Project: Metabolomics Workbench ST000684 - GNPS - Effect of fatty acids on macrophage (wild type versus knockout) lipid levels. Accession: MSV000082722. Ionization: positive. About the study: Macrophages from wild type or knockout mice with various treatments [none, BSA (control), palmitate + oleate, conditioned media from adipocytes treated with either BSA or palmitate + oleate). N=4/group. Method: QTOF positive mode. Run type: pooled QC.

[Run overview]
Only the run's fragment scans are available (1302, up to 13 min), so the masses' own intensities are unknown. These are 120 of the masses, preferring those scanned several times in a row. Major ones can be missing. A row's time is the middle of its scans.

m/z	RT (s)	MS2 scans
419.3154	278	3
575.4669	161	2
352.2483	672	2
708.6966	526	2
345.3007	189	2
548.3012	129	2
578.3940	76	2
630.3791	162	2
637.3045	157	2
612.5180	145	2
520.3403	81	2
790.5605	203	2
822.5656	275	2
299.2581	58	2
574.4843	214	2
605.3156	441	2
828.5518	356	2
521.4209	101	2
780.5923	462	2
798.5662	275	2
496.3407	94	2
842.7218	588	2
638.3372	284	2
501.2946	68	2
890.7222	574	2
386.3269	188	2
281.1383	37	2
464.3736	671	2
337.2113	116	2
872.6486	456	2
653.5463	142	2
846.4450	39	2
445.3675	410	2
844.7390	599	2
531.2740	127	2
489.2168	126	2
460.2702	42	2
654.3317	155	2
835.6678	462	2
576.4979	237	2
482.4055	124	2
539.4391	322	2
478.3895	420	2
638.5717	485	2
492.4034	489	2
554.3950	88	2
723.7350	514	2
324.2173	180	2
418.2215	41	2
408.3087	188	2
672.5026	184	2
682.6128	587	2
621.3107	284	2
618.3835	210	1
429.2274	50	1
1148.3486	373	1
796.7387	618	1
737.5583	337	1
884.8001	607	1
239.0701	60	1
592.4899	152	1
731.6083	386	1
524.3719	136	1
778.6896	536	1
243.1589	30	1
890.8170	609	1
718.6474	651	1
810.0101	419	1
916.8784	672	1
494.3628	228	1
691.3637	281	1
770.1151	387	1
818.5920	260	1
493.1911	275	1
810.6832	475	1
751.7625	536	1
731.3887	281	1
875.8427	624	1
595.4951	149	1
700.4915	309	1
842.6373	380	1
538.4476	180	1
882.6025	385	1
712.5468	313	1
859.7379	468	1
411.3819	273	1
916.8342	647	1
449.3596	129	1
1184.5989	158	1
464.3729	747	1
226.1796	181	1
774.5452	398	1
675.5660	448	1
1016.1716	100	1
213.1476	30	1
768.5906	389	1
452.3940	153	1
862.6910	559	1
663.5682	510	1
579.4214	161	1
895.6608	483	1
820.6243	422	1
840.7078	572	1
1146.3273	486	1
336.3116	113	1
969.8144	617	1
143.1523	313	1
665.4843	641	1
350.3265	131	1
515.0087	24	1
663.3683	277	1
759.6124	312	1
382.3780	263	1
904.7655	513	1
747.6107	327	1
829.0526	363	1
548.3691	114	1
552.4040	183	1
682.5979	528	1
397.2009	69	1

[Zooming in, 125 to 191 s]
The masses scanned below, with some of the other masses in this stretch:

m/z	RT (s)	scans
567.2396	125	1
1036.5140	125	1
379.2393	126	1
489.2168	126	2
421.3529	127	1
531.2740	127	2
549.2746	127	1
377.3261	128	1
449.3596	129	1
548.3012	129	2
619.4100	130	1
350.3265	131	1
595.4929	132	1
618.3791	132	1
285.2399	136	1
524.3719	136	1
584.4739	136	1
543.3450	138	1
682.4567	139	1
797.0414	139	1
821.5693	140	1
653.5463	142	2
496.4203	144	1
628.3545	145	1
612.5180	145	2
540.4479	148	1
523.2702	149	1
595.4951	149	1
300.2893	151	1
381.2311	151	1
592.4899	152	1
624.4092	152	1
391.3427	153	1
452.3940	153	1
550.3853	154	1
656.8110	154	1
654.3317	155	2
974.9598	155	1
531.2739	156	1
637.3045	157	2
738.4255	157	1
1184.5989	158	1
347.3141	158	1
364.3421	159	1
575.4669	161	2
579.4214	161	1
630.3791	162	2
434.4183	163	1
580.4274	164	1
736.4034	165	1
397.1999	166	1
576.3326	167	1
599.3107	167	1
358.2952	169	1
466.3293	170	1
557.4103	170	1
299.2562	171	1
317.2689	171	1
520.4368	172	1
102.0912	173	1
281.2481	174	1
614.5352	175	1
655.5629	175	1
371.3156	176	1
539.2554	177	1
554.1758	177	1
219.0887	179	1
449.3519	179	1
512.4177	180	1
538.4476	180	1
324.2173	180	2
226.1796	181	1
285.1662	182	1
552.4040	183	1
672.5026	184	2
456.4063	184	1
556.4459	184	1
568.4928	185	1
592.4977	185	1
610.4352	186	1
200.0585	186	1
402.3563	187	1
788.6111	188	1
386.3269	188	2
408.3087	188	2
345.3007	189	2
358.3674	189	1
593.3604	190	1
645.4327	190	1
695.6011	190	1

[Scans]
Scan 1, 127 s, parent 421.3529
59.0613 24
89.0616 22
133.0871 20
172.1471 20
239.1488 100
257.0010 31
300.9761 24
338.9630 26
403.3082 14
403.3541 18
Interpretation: Ion formula probably C23H49O6+. This ion alone may not settle the call.

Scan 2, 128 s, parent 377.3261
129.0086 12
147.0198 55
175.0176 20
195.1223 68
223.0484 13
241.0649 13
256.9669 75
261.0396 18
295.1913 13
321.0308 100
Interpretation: Ion formula probably C21H45O5+.

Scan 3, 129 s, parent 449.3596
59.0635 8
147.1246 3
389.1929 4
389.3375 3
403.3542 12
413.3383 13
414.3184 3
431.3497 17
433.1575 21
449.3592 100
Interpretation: Precursor loses 2 H2O to 413.3383, CH2O2 to 403.3542, C2H4O2 to 389.3375. Small ions: 147.1246 C5H15N4O+.

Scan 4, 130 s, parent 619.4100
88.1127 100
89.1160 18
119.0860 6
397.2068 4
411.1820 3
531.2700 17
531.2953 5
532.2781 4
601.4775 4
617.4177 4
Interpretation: Small ions: 119.0860 C9H11+, 88.1127 C5H14N+.

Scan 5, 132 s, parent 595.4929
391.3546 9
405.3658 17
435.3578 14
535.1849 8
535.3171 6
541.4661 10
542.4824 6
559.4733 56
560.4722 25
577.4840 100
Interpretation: Ion formula probably C36H67O6+. A better scan would help confirm this.
Peaks: m/z 391.3546 C26H47O2+; m/z 559.4733 C36H63O4+ loss of 2 H2O; m/z 577.4840 C36H65O5+ loss of H2O

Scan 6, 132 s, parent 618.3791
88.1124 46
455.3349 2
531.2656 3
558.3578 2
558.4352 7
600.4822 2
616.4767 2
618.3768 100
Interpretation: Small ions: 88.1124 C5H14N+. Ranked ion formulas (unconfirmed): C38H52NO6+, score 0.27.

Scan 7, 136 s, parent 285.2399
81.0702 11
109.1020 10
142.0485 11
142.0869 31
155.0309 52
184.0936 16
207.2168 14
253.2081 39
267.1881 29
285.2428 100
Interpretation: Small ions: 81.0702 C6H9+.

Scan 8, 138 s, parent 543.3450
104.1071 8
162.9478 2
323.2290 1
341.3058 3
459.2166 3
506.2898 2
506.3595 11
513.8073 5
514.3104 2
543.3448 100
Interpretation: Small ions: 104.1071 C5H14NO+. Often a marker: 104.1071 (choline); isomers are possible.

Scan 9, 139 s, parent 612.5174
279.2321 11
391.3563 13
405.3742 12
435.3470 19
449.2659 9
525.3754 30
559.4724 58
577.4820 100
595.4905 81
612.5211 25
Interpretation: Likely formula C36H66O6 ([M+NH4]+, ion C36H70NO6+).
Peaks: m/z 279.2321 C18H31O2+; m/z 391.3563 C26H47O2+; m/z 405.3742 C27H49O2+; m/z 559.4724 C36H63O4+ loss of 2 H2O + NH3; m/z 577.4820 C36H65O5+ loss of H2O + NH3; m/z 595.4905 C36H67O6+ loss of NH3; m/z 612.5211 precursor

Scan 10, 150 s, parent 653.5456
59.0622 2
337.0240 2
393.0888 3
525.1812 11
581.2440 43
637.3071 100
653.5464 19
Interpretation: Composition C38H73N2O6+; not identified further. This ion alone may not settle the call. Some main peaks are unassigned, so the spectrum may be mixed.

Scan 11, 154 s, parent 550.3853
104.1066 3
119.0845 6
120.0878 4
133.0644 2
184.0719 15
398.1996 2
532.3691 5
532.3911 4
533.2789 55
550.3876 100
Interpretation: Composition C28H57NO7P+; not identified further.

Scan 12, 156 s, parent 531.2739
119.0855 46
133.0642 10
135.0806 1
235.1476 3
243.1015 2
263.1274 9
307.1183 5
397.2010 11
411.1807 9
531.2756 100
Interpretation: Ion formula probably C33H39O6+. This ion alone may not settle the call.
Peaks: m/z 119.0855 C9H11+; m/z 133.0642 C9H9O+; m/z 235.1476 C18H19+; m/z 263.1274 C15H19O4+; m/z 307.1183 C16H19O6+; m/z 397.2010 C24H29O5+; m/z 411.1807 C24H27O6+; m/z 531.2756 precursor

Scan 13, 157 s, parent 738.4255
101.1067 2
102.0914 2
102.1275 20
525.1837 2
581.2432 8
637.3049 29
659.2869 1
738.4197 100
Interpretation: Small ions: 102.1275 C6H16N+, 102.0914 C5H12NO+, 101.1067 C5H13N2+.

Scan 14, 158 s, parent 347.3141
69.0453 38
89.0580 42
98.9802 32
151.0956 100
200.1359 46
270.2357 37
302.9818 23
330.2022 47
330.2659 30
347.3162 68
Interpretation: Ion formula probably C20H43O4+. A better scan would help confirm this.

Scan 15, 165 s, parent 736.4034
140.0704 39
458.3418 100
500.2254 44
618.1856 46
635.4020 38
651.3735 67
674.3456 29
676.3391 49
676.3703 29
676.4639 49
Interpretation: Small ions: 140.0704 C7H10NO2+.

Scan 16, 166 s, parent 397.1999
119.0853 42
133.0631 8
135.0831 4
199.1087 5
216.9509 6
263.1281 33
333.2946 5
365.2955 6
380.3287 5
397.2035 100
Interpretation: Small ions: 119.0853 C9H11+.

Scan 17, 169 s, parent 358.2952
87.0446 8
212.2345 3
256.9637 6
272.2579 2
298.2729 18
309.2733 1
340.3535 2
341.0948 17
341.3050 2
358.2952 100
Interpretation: Ion formula probably C20H40NO4+. This spectrum alone may not be enough to confirm it.

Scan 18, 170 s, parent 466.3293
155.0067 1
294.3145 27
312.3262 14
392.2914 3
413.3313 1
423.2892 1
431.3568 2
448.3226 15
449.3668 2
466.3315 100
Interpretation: Ranked ion formulas (unconfirmed): C30H44NO3+, score 0.44.

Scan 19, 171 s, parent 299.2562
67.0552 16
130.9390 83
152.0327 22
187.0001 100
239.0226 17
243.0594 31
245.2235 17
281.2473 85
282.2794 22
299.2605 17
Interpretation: Precursor loses 3 H2O to 245.2235.

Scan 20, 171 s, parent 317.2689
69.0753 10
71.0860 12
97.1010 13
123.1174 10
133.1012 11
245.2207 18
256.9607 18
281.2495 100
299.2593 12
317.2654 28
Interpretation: Composition C18H37O4+; not identified further. A better scan would help confirm this.

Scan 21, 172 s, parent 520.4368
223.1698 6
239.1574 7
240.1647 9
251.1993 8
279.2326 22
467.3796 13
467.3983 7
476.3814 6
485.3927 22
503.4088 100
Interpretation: Precursor loses NH3 to 503.4088. Ranked ion formulas (unconfirmed): C32H58NO4+, score 0.85. The first would be C32H54O4 as [M+NH4]+. Under C32H58NO4+: assigned product ions: 503.4088 C32H55O4+, 279.2326 C18H31O2+, 251.1993 C16H27O2+, 223.1698 C14H23O2+.

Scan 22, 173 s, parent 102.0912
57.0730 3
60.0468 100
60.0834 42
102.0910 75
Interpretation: Ion formula probably C5H12NO+.

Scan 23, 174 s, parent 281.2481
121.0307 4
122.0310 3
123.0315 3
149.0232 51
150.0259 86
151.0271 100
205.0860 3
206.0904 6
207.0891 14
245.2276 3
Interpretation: Ion formula probably C18H33O2+. This ion alone may not settle the call. Some main peaks are unassigned, so the spectrum may be mixed.

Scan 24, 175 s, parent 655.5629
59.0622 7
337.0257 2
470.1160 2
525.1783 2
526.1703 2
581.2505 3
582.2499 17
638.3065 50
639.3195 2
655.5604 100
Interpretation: Composition C38H75N2O6+; not identified further. This ion alone may not settle the call.

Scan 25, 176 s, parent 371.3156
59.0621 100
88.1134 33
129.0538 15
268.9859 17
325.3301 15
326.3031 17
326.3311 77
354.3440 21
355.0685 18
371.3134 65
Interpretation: Ion formula probably C22H43O4+. This ion alone may not settle the call.

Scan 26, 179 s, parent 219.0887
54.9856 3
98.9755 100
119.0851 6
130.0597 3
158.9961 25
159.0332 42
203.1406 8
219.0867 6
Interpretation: Reads as metal adduct ion.

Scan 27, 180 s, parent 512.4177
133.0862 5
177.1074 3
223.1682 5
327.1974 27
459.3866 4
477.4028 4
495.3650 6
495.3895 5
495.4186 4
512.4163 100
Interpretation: Composition C26H58NO8+; not identified further. A better scan would help confirm this.

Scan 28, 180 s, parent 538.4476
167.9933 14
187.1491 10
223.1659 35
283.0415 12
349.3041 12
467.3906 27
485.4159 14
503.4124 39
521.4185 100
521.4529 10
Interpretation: Ion formula probably C32H60NO5+.

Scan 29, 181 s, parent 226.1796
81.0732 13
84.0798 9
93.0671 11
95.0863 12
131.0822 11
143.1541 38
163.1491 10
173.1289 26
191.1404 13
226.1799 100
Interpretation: Composition C13H24NO2+; not identified further. A better scan would help confirm this.

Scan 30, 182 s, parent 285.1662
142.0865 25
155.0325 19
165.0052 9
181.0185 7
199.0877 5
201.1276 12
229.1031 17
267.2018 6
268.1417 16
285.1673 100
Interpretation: Precursor loses C4H8 to 229.1031.

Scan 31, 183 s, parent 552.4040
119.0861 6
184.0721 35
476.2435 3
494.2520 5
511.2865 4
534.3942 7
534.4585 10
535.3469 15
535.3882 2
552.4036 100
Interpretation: Likely formula C28H58NO7P ([M+H]+, ion C28H59NO7P+). A better scan would help confirm this.
Peaks: m/z 119.0861 C9H11+; m/z 184.0721 C5H15NO4P+; m/z 552.4036 precursor

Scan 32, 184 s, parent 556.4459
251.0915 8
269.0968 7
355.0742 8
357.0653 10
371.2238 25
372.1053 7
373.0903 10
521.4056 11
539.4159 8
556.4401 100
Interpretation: Ion formula probably C28H62NO9+. A better scan would help confirm this.

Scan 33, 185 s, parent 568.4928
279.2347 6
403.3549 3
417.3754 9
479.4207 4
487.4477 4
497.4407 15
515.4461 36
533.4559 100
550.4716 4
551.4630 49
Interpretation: Ion formula probably C34H66NO5+.
Peaks: m/z 487.4477 C33H59O2+; m/z 515.4461 C34H59O3+ loss of 2 H2O + NH3; m/z 533.4559 C34H61O4+ loss of H2O + NH3; m/z 551.4630 C34H63O5+ loss of NH3

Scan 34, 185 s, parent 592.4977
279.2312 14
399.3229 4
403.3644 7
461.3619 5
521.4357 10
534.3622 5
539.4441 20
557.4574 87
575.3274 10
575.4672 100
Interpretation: Likely formula C36H62O5 ([M+NH4]+, ion C36H66NO5+).
Peaks: m/z 279.2312 C18H31O2+; m/z 461.3619 C29H49O4+; m/z 521.4357 C36H57O2+; m/z 539.4441 C36H59O3+ loss of 2 H2O + NH3; m/z 557.4574 C36H61O4+ loss of H2O + NH3; m/z 575.4672 C36H63O5+ loss of NH3

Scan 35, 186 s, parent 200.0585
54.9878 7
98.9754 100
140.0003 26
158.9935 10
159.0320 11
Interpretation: Likely calcium adduct ion: CaC7H14NO3+.

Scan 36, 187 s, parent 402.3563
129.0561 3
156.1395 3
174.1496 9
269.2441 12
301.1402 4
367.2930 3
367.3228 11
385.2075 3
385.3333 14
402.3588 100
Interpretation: Unassigned.

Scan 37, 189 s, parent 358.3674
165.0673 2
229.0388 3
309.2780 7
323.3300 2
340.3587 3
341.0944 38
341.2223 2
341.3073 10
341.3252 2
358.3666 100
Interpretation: Ion formula probably C22H48NO2+. This spectrum alone may not be enough to confirm it.

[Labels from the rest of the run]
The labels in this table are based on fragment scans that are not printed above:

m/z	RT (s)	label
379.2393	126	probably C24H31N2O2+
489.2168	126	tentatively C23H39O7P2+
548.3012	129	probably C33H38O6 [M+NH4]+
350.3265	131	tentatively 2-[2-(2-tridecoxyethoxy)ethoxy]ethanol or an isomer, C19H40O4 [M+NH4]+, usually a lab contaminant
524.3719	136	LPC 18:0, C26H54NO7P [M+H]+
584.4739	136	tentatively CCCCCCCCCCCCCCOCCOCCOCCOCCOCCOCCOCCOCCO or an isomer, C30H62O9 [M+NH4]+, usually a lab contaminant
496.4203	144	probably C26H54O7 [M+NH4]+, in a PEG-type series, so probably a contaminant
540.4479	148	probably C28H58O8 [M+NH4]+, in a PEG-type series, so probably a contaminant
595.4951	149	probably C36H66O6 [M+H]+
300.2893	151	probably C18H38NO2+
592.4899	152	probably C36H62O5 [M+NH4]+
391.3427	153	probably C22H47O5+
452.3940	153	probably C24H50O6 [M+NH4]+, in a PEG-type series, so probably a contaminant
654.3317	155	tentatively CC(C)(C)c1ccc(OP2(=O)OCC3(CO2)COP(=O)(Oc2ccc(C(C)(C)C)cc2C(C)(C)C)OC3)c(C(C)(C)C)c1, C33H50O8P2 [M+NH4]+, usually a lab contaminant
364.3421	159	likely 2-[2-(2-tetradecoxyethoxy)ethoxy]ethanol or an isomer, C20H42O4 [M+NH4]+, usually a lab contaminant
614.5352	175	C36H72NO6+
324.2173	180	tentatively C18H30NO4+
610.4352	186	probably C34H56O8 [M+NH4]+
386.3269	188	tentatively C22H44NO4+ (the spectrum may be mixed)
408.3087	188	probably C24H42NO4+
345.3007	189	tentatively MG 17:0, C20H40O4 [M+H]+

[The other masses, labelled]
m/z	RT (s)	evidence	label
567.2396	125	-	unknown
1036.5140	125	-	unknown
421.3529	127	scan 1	tentatively C23H49O6+
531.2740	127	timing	probably [M+H]+ of the molecule that gives 548.3012 (C33H38O6)
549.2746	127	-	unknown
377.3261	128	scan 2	tentatively C21H45O5+
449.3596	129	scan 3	unknown
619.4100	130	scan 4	unknown
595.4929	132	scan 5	tentatively C36H67O6+
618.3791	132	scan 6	unknown
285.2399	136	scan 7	unknown
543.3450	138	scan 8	unknown
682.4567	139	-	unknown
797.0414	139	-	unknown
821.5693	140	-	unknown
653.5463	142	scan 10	probably C38H73N2O6+ (the spectrum may be mixed)
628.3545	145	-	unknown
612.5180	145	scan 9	probably C36H66O6 [M+NH4]+
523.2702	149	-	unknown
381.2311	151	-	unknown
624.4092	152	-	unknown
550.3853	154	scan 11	probably C28H57NO7P+
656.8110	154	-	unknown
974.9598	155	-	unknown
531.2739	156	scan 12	tentatively C33H39O6+
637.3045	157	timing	probably [M+H]+ of the molecule that gives 654.3317 (C33H50O8P2), usually a lab contaminant
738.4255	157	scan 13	unknown
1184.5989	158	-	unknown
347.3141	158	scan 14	tentatively C20H43O4+
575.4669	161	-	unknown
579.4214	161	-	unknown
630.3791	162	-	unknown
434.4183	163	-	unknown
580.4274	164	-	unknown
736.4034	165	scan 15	unknown
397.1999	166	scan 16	unknown
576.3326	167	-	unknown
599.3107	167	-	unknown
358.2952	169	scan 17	tentatively C20H40NO4+
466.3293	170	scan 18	unknown
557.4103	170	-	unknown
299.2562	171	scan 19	unknown
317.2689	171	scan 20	probably C18H37O4+
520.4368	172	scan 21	unknown
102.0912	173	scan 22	tentatively C5H12NO+
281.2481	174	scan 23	tentatively C18H33O2+ (the spectrum may be mixed)
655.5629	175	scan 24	probably C38H75N2O6+
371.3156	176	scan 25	tentatively C22H43O4+
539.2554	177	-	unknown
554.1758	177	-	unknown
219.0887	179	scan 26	probably a metal adduct ion
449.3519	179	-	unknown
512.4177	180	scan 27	probably C26H58NO8+
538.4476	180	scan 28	tentatively C32H60NO5+
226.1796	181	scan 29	probably C13H24NO2+
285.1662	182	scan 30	unknown
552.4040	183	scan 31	probably C28H58NO7P [M+H]+
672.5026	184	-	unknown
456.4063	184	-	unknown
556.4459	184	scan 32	tentatively C28H62NO9+
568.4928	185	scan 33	tentatively C34H66NO5+
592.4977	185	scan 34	probably C36H62O5 [M+NH4]+
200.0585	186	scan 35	probably a calcium adduct ion
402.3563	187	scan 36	unknown
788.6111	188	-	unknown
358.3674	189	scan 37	tentatively C22H48NO2+
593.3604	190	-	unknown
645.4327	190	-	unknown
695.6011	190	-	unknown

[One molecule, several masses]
- At 129 s, 2 masses probably come from one molecule, C33H38O6: 548.3012 [M+NH4]+ and 531.2740 [M+H]+.
- At 155 s, 2 masses probably come from one molecule, tentatively CC(C)(C)c1ccc(OP2(=O)OCC3(CO2)COP(=O)(Oc2ccc(C(C)(C)C)cc2C(C)(C)C)OC3)c(C(C)(C)C)c1 (C33H50O8P2), usually a lab contaminant: 654.3317 [M+NH4]+ and 637.3045 [M+H]+.